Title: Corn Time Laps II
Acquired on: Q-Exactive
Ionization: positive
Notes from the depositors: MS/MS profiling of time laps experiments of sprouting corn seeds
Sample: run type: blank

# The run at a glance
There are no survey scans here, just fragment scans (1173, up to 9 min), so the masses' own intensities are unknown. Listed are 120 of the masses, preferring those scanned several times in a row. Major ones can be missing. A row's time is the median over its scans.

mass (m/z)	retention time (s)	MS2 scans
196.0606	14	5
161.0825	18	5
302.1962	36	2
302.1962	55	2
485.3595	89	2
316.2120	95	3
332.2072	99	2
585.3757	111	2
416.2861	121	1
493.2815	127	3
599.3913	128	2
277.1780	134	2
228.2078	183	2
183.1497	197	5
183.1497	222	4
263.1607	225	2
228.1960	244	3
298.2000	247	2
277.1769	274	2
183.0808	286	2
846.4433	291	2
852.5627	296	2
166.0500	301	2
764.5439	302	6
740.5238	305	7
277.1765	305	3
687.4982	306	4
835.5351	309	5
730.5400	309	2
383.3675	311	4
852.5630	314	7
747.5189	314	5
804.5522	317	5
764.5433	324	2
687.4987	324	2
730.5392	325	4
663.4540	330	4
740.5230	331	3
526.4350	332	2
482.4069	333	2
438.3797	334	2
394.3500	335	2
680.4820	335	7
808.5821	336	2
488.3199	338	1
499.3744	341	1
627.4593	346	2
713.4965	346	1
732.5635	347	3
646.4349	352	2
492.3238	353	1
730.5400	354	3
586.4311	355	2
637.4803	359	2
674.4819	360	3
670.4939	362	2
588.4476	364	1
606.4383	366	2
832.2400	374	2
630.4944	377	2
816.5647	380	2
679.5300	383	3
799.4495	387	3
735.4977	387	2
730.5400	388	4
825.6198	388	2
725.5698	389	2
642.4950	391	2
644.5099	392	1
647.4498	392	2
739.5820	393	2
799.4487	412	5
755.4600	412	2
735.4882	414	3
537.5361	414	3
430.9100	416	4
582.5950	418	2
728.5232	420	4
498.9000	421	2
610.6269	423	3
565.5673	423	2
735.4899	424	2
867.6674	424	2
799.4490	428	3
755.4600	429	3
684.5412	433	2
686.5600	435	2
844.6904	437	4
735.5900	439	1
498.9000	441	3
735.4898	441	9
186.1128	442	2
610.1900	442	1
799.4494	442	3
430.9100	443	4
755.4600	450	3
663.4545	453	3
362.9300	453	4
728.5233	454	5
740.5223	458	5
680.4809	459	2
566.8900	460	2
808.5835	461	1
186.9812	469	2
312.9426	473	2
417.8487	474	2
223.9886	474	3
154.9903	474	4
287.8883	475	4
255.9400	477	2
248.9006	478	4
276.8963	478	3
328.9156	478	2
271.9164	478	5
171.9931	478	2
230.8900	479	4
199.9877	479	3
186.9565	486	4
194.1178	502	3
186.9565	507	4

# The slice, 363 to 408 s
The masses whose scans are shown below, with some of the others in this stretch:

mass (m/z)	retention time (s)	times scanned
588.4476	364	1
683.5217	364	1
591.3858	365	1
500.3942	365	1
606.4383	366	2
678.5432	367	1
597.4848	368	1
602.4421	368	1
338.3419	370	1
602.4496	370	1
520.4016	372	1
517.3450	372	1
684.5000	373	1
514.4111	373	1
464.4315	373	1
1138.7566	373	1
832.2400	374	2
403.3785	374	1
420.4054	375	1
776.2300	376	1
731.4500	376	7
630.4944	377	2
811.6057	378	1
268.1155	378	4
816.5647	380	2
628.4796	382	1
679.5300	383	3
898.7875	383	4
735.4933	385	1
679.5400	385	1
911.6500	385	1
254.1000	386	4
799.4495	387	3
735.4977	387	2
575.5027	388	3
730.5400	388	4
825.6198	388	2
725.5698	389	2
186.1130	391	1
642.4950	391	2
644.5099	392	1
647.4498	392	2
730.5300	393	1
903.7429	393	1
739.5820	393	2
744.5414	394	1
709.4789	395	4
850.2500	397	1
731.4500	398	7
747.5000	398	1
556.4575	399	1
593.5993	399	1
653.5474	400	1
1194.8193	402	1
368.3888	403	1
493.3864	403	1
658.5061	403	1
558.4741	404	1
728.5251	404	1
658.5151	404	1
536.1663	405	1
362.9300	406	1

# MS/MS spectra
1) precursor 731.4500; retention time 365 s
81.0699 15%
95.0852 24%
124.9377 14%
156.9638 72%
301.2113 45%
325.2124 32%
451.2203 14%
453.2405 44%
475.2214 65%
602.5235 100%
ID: Small ions: 95.0852 C7H11+, 81.0699 C6H9+.

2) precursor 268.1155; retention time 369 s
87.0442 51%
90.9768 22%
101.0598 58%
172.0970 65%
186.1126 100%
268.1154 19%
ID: Ion C11H19NNaO5+, likely [M+Na]+ of C11H19NO5; structure open. Estimated probability 0.80. Likely class: Carboxylic acids and derivatives. This ion alone may not settle the call.
Peak formulas, by exact mass:
  87.0442 C4H7O2+
  101.0598 C5H9O2+
  172.0970 C8H14NO3+
  186.1126 C9H16NO3+
  268.1154 C11H19NNaO5+ (precursor)

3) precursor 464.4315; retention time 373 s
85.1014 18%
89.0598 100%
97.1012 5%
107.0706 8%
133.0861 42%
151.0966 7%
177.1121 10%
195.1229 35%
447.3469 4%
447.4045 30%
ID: [M+NH4]+ of C26H54O5; a weak lead is 2-[2-[2-(2-octadecoxyethoxy)ethoxy]ethoxy]ethanol, CCCCCCCCCCCCCCCCCCOCCOCCOCCOCCO or something close to it. Estimated probability 0.69. Likely class: Organooxygen compounds.
Peak formulas, by exact mass:
  85.1014 C6H13+
  97.1012 C7H13+
  107.0706 C4H11O3+
  151.0966 C6H15O4+
  195.1229 C8H19O5+
  447.4045 C26H55O5+

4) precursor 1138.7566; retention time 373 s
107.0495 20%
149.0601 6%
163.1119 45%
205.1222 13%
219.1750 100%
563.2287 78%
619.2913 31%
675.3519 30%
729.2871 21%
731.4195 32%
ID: Ion formula probably C69H104NO12+. Estimated probability 0.55.
Peak formulas, by exact mass:
  107.0495 C7H7O+
  149.0601 C9H9O2+
  163.1119 C11H15O+
  205.1222 C13H17O2+
  219.1750 C15H23O+
  675.3519 C40H51O9+
  731.4195 C47H57NO6+•

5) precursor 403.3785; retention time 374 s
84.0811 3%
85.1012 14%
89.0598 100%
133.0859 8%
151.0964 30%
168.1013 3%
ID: [M+H]+ of C24H50O4; a weak lead is 2-[2-(2-octadecoxyethoxy)ethoxy]ethanol, CCCCCCCCCCCCCCCCCCOCCOCCOCCO or something close to it. Estimated probability 0.59. Likely class: Organooxygen compounds.
Peak formulas, by exact mass:
  85.1012 C6H13+
  151.0964 C6H15O4+

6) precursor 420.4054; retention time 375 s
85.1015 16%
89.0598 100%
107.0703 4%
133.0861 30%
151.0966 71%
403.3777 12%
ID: Elutes with scan 5, and together they fit one molecule, C24H50O4, as [M+H]+ there and [M+NH4]+ here. [M+NH4]+ of C24H50O4; a weak lead is 2-[2-(2-octadecoxyethoxy)ethoxy]ethanol, CCCCCCCCCCCCCCCCCCOCCOCCOCCO or something close to it. Estimated probability 0.66.
Peak formulas, by exact mass:
  85.1015 C6H13+
  151.0966 C6H15O4+
  403.3777 C24H51O4+

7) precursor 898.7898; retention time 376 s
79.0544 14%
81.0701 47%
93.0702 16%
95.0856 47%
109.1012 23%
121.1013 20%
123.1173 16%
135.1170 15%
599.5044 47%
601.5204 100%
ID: Level 3: TG 54:5 | C57H100O6 | [M+NH4]+. Sum composition; the individual chains are not resolved.
Peak formulas, by exact mass:
  79.0544 C6H7+
  81.0701 C6H9+
  93.0702 C7H9+
  95.0856 C7H11+
  109.1012 C8H13+
  121.1013 C9H13+
  123.1173 C9H15+
  135.1170 C10H15+
  599.5044 C39H67O4+
  601.5204 C39H69O4+

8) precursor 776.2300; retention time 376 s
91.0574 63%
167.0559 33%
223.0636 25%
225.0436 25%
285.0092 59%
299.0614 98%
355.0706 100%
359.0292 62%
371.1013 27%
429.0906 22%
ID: Reads as siloxane background ion. Estimated probability 0.95.

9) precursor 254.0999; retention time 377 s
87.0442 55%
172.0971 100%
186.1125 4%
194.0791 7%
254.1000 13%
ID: Tentatively 2-[acetyl(2-acetyloxyethyl)amino]ethyl acetate, CC(=O)OCCN(CCOC(C)=O)C(C)=O (C10H17NO5, [M+Na]+). Estimated probability 0.65.
Peak formulas, by exact mass:
  87.0442 C4H7O2+
  172.0971 C8H14NO3+
  194.0791 C8H13NNaO3+
  254.1000 C10H17NNaO5+ (precursor)
Chance of each structure for C10H17NO5 [M+Na]+:
  2-[acetyl(2-acetyloxyethyl)amino]ethyl acetate, CC(=O)OCCN(CCOC(C)=O)C(C)=O (65%)
  other (35%)

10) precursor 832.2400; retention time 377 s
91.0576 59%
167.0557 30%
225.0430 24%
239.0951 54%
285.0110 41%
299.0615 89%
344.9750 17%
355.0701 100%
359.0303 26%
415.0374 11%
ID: Reads as siloxane background ion. Estimated probability 0.95.

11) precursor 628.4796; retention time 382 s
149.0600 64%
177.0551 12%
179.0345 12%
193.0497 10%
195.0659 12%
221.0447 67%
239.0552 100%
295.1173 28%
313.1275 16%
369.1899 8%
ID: Ion formula probably C35H66NO8+. Estimated probability 0.64.
Peak formulas, by exact mass:
  149.0600 C9H9O2+
  177.0551 C10H9O3+
  179.0345 C9H7O4+
  193.0497 C10H9O4+
  195.0659 C10H11O4+
  221.0447 C11H9O5+
  239.0552 C11H11O6+
  295.1173 C15H19O6+
  313.1275 C15H21O7+

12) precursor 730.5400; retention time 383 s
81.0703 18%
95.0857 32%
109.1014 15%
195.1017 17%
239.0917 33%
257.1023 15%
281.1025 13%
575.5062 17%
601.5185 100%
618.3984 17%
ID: Ion formula probably C40H77NO8P+. Estimated probability 0.66.
Peak formulas, by exact mass:
  81.0703 C6H9+
  95.0857 C7H11+
  109.1014 C8H13+
  195.1017 C11H15O3+
  239.0917 C12H15O5+
  575.5062 C37H67O4+
  601.5185 C39H69O4+

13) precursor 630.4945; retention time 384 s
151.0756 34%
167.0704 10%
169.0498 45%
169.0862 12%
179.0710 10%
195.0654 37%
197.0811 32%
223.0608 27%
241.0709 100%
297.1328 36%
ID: Ion C35H68NO8+, likely [M+NH4]+ of C35H64O8; structure open. Estimated probability 0.82.
Peak formulas, by exact mass:
  151.0756 C9H11O2+
  167.0704 C9H11O3+
  169.0498 C8H9O4+
  169.0862 C9H13O3+
  179.0710 C10H11O3+
  195.0654 C10H11O4+
  197.0811 C10H13O4+
  223.0608 C11H11O5+
  241.0709 C11H13O6+
  297.1328 C15H21O6+

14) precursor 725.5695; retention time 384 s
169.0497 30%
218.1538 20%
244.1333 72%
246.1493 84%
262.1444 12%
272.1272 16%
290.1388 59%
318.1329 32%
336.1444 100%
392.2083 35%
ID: Ranked ion formulas (unconfirmed): C41H77N2O8+, score 0.30.

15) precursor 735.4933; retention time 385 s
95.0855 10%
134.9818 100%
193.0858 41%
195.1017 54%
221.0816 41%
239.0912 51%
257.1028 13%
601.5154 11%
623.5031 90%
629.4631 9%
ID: Ion formula probably C40H73NaO8P+. Estimated probability 0.54.
Peak formulas, by exact mass:
  95.0855 C7H11+
  134.9818 CH5NaO4P+
  193.0858 C11H13O3+
  195.1017 C11H15O3+
  221.0816 C12H13O4+
  239.0912 C12H15O5+
  601.5154 C37H70NaO4+
Chance of each structure for C40H73O8P [M+Na]+:
  CCCCCC=CCC=CCCCCCCCC(=O)OC(COC(=O)CCCCCCCC=CCCCCCCCC)COP(=O)(O)OC (15%)
  CCC=CCC=CCC=CCCCCCCCCCC(=O)OC(COC(=O)CCCCCCCCCCCCCCC)COP(=O)(O)OC (6%)
  CCCCCC=CCC=CCC=CCCCCCCCCC(=O)OC(COC(=O)CCCCCCCCCCCCC)COP(=O)(O)OC (6%)
  other (73%)

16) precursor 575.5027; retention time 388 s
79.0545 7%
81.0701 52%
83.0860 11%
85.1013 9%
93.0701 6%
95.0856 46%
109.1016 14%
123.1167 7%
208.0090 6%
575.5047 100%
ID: Ion formula probably C37H67O4+. This spectrum alone may not be enough to confirm it. Estimated probability 0.77.
Peak formulas, by exact mass:
  79.0545 C6H7+
  81.0701 C6H9+
  83.0860 C6H11+
  85.1013 C6H13+
  93.0701 C7H9+
  95.0856 C7H11+
  109.1016 C8H13+
  123.1167 C9H15+
  575.5047 C37H67O4+ (precursor)

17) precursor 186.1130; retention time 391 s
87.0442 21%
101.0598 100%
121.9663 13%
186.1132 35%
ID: Composition C9H16NO3+; not identified further. Estimated probability 0.99.
Peak formulas, by exact mass:
  87.0442 C4H7O2+
  101.0598 C5H9O2+
  186.1132 C9H16NO3+ (precursor)

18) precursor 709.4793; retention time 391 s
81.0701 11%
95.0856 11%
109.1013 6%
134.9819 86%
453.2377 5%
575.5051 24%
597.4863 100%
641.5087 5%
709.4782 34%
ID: Ion C38H71NaO8P+, likely [M+Na]+ of C38H71O8P; structure open. Estimated probability 0.99. Likely class: Glycerophospholipids.
Peak formulas, by exact mass:
  81.0701 C6H9+
  95.0856 C7H11+
  109.1013 C8H13+
  134.9819 CH5NaO4P+
  453.2377 C22H39NaO6P+
  575.5051 C37H67O4+
  709.4782 C38H71NaO8P+ (precursor)

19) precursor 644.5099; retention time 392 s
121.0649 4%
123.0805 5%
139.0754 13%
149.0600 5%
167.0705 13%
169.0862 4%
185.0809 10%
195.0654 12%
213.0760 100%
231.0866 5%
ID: Ion C36H70NO8+, likely [M+NH4]+ of C36H66O8; structure open. Estimated probability 0.78.
Peak formulas, by exact mass:
  123.0805 C8H11O+
  139.0754 C8H11O2+
  149.0600 C9H9O2+
  167.0705 C9H11O3+
  185.0809 C9H13O4+
  195.0654 C10H11O4+
  213.0760 C10H13O5+
  231.0866 C10H15O6+

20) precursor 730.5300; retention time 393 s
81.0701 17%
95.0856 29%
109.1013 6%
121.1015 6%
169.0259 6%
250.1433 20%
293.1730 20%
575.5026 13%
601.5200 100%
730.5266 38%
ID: Tentatively the lipid PA 37:4 (C40H71O8P, [M+NH4]+). What was isolated is the M+2 isotope of that ion. Estimated probability 0.54.

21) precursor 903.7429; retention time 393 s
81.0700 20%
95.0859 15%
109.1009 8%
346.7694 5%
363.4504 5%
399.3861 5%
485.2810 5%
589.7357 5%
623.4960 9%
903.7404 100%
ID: Composition C57H100NaO6+; not identified further. This scan alone may not settle the call.

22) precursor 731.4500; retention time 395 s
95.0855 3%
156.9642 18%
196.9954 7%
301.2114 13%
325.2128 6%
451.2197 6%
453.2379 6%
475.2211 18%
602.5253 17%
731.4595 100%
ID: Small ions: 95.0855 C7H11+.

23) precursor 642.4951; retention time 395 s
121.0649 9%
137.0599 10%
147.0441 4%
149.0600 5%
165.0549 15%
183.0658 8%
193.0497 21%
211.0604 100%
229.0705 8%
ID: [M+NH4]+ of C36H64O8; a weak lead is 4,6-bis(tridecoxycarbonyl)cyclohexane-1,3-dicarboxylic acid, CCCCCCCCCCCCCOC(=O)C1CC(C(=O)OCCCCCCCCCCCCC)C(C(=O)O)CC1C(=O)O or something close to it. Estimated probability 0.51. Likely class: Carboxylic acids and derivatives.
Peak formulas, by exact mass:
  121.0649 C8H9O+
  137.0599 C8H9O2+
  147.0441 C9H7O2+
  149.0600 C9H9O2+
  165.0549 C9H9O3+
  183.0658 C9H11O4+
  193.0497 C10H9O4+
  211.0604 C10H11O5+
  229.0705 C10H13O6+

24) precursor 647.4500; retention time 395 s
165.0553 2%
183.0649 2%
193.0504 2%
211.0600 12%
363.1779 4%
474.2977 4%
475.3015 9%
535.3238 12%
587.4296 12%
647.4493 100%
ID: Elutes with scan 23, and the two masses fit one molecule, C36H64O8, as [M+NH4]+ there and [M+Na]+ here. The ion is then C36H64NaO8+.
Peak formulas, by exact mass:
  165.0553 C9H9O3+
  183.0649 C9H11O4+
  193.0504 C10H9O4+
  211.0600 C10H11O5+
  363.1779 C18H28NaO6+
  474.2977 C26H43NaO6+•
  475.3015 C26H44NaO6+
  535.3238 C28H48NaO8+
  587.4296 C34H60NaO6+
  647.4493 C36H64NaO8+ (precursor)

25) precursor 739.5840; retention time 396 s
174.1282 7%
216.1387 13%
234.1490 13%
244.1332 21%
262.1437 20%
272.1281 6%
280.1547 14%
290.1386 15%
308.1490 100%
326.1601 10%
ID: Ranked ion formulas (unconfirmed): C42H79N2O8+, score 0.66. Under C42H79N2O8+: assigned product ions: 326.1601 C16H24NO6+, 308.1490 C16H22NO5+, 290.1386 C16H20NO4+, 280.1547 C15H22NO4+, 272.1281 C16H18NO3+, 262.1437 C15H20NO3+, 244.1332 C15H18NO2+, 234.1490 C14H20NO2+, 216.1387 C14H18NO+, 174.1282 C12H16N+.

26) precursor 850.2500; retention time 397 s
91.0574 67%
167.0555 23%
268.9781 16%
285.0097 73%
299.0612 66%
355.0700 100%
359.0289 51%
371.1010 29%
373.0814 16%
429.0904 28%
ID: Reads as siloxane background ion. Estimated probability 0.95.

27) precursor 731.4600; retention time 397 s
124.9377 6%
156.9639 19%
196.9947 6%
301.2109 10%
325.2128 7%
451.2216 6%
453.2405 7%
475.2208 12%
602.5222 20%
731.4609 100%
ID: No annotation.

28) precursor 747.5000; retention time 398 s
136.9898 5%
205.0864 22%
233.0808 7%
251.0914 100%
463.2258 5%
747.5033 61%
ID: Ranked ion formulas (unconfirmed): C50H67O5+, score 0.29.

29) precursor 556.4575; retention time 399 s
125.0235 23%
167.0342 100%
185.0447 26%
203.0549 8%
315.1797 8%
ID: Ion formula probably C32H62NO6+. Estimated probability 0.67.
Peak formulas, by exact mass:
  125.0235 C6H5O3+
  167.0342 C8H7O4+
  185.0447 C8H9O5+
  203.0549 C8H11O6+
  315.1797 C16H27O6+

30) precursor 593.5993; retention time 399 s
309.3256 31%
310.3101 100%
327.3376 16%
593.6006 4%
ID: Likely CCCCCCCCCCCCCCCCCC(=O)NCCNC(=O)CCCCCCCCCCCCCCCCC or a close isomer (C38H76N2O2, [M+H]+). Estimated probability 0.75. Likely class: Fatty Acyls.
Peak formulas, by exact mass:
  309.3256 C20H41N2+
  310.3101 C20H40NO+
  327.3376 C20H43N2O+
  593.6006 C38H77N2O2+ (precursor)

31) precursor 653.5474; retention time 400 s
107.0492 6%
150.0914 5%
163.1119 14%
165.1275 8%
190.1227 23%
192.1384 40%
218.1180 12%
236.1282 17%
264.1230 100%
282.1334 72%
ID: Ranked ion formulas (unconfirmed): C38H73N2O6+, score 0.64. Under C38H73N2O6+: fragments: 282.1334 C14H20NO5+, 264.1230 C14H18NO4+, 236.1282 C13H18NO3+, 218.1180 C13H16NO2+, 192.1384 C12H18NO+, 190.1227 C12H16NO+, 165.1275 C11H17O+, 163.1119 C11H15O+, 150.0914 C9H12NO+, 107.0492 C7H7O+.

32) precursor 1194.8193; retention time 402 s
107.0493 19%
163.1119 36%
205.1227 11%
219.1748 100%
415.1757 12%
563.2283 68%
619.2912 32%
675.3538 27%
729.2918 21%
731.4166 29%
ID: [M+NH4]+ of C73H108O12, probably Antioxidant 1010, CC(C)(C)c1cc(CCC(=O)OCC(COC(=O)CCc2cc(C(C)(C)C)c(O)c(C(C)(C)C)c2)(COC(=O)CCc2cc(C(C)(C)C)c(O)c(C(C)(C)C)c2)COC(=O)CCc2cc(C(C)(C)C)c(O)c(C(C)(C)C)c2)cc(C(C)(C)C)c1O. Estimated probability 0.85.
Peak formulas, by exact mass:
  107.0493 C7H7O+ hydroxybenzyl
  163.1119 C11H15O+
  205.1227 C13H17O2+
  219.1748 C15H23O+ (piece *Cc1cc(C(C)(C)C)c(O)c(C(C)(C)C)c1)
  415.1757 C23H27O7+
  675.3538 C40H51O9+
  729.2918 C41H45O12+
  731.4166 C44H59O9+
Chance of each structure for C73H108O12 [M+NH4]+:
  Antioxidant 1010, CC(C)(C)c1cc(CCC(=O)OCC(COC(=O)CCc2cc(C(C)(C)C)c(O)c(C(C)(C)C)c2)(COC(=O)CCc2cc(C(C)(C)C)c(O)c(C(C)(C)C)c2)COC(=O)CCc2cc(C(C)(C)C)c(O)c(C(C)(C)C)c2)cc(C(C)(C)C)c1O (85%)
  other (15%)

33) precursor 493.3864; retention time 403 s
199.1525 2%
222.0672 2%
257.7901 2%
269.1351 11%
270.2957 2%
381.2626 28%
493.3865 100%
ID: Ion formula probably C28H54NaO5+. This scan alone may not settle the call. Estimated probability 0.76.
Peak formulas, by exact mass:
  269.1351 C12H22NaO5+
  381.2626 C20H38NaO5+
  493.3865 C28H54NaO5+ (precursor)

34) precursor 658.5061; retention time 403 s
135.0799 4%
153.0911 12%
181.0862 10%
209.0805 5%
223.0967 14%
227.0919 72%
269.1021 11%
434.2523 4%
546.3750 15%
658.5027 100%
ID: Ranked ion formulas (unconfirmed): C40H68NO6+, score 0.66. Under C40H68NO6+: fragment formulas: 434.2523 C24H36NO6+, 269.1021 C13H17O6+, 227.0919 C11H15O5+, 223.0967 C12H15O4+, 209.0805 C11H13O4+, 181.0862 C10H13O3+, 153.0911 C9H13O2+, 135.0799 C9H11O+.

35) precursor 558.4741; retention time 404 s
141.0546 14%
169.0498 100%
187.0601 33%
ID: Ion C32H64NO6+, likely [M+NH4]+ of C32H60O6; structure open. Estimated probability 0.84.
Peak formulas, by exact mass:
  141.0546 C7H9O3+
  169.0498 C8H9O4+
  187.0601 C8H11O5+

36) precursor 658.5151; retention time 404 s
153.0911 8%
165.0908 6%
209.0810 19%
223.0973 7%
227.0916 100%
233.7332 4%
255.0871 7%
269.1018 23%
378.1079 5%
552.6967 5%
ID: Ranked ion formulas (unconfirmed): C37H73NO6P+, score 0.17.

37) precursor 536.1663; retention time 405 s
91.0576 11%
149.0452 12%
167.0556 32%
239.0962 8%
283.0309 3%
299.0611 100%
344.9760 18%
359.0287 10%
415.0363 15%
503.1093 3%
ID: Reads as siloxane background ion. Estimated probability 0.95.

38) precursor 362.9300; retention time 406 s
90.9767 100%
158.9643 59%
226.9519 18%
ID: Reads as salt cluster ion. Estimated probability 0.97.

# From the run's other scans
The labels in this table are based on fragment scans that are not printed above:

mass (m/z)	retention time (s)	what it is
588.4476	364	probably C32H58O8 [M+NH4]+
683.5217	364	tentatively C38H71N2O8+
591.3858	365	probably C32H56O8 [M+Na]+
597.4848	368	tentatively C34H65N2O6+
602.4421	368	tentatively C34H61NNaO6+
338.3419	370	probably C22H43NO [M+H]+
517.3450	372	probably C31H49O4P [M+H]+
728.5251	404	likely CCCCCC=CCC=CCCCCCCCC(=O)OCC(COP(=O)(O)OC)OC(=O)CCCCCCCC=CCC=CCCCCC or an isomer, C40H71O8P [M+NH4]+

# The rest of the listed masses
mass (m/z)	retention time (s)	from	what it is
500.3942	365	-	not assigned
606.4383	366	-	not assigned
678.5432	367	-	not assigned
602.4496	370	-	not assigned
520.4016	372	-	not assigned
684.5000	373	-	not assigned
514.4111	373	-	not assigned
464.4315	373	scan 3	tentatively 2-[2-[2-(2-octadecoxyethoxy)ethoxy]ethoxy]ethanol or an isomer, C26H54O5 [M+NH4]+, usually a lab contaminant
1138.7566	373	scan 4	tentatively C69H104NO12+
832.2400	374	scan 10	probably a siloxane background ion
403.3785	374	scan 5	tentatively 2-[2-(2-octadecoxyethoxy)ethoxy]ethanol or an isomer, C24H50O4 [M+H]+, usually a lab contaminant
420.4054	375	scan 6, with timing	probably [M+NH4]+ of the molecule that gives 403.3785 (tentatively 2-[2-(2-octadecoxyethoxy)ethoxy]ethanol or an isomer), usually a lab contaminant
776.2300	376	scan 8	probably a siloxane background ion
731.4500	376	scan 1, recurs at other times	not assigned (perhaps background, or a peak's tail)
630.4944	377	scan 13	probably C35H64O8 [M+NH4]+
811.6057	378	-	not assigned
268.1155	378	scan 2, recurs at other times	probably C11H19NO5 [M+Na]+ (perhaps background, or a peak's tail)
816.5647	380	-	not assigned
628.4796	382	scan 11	tentatively C35H66NO8+
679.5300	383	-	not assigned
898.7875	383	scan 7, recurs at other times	TG 54:5, C57H100O6 [M+NH4]+ (perhaps background, or a peak's tail)
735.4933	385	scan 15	tentatively C40H73NaO8P+
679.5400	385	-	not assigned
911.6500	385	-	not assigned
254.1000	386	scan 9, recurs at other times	tentatively 2-[acetyl(2-acetyloxyethyl)amino]ethyl acetate, C10H17NO5 [M+Na]+, usually a lab contaminant (perhaps background, or a peak's tail)
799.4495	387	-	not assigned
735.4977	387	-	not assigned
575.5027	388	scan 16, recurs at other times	tentatively C37H67O4+ (perhaps background, or a peak's tail)
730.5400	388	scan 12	tentatively C40H77NO8P+
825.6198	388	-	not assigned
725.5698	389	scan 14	not assigned
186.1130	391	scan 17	C9H16NO3+
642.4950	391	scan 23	tentatively 4,6-bis(tridecoxycarbonyl)cyclohexane-1,3-dicarboxylic acid or an isomer, C36H64O8 [M+NH4]+, usually a lab contaminant
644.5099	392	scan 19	probably C36H66O8 [M+NH4]+
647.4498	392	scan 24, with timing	probably [M+Na]+ of the molecule that gives 642.4950 (C36H64O8), usually a lab contaminant
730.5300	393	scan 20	perhaps an isotope peak of C40H75NO8P+
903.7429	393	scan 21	probably C57H100NaO6+
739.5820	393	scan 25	not assigned
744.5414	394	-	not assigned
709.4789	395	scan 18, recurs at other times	probably C38H71O8P [M+Na]+ (perhaps background, or a peak's tail)
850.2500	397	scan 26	probably a siloxane background ion
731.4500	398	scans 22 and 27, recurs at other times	not assigned (perhaps background, or a peak's tail)
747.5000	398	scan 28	not assigned
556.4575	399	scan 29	tentatively C32H62NO6+
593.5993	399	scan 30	likely CCCCCCCCCCCCCCCCCC(=O)NCCNC(=O)CCCCCCCCCCCCCCCCC or an isomer, C38H76N2O2 [M+H]+, usually a lab contaminant
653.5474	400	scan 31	not assigned
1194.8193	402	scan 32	likely Antioxidant 1010, C73H108O12 [M+NH4]+, usually a lab contaminant
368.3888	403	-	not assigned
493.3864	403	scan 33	tentatively C28H54NaO5+
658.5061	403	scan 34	not assigned
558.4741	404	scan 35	probably C32H60O6 [M+NH4]+
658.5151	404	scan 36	not assigned
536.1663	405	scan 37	probably a siloxane background ion
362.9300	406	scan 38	probably a salt cluster ion

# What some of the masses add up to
- At 374 s, 2 masses probably come from one molecule, tentatively 2-[2-(2-octadecoxyethoxy)ethoxy]ethanol or an isomer (C24H50O4), usually a lab contaminant: 403.3785 [M+H]+ and 420.4054 [M+NH4]+.
- At 391 s, 2 masses probably come from one molecule, tentatively 4,6-bis(tridecoxycarbonyl)cyclohexane-1,3-dicarboxylic acid or an isomer (C36H64O8), usually a lab contaminant: 642.4950 [M+NH4]+ and 647.4498 [M+Na]+.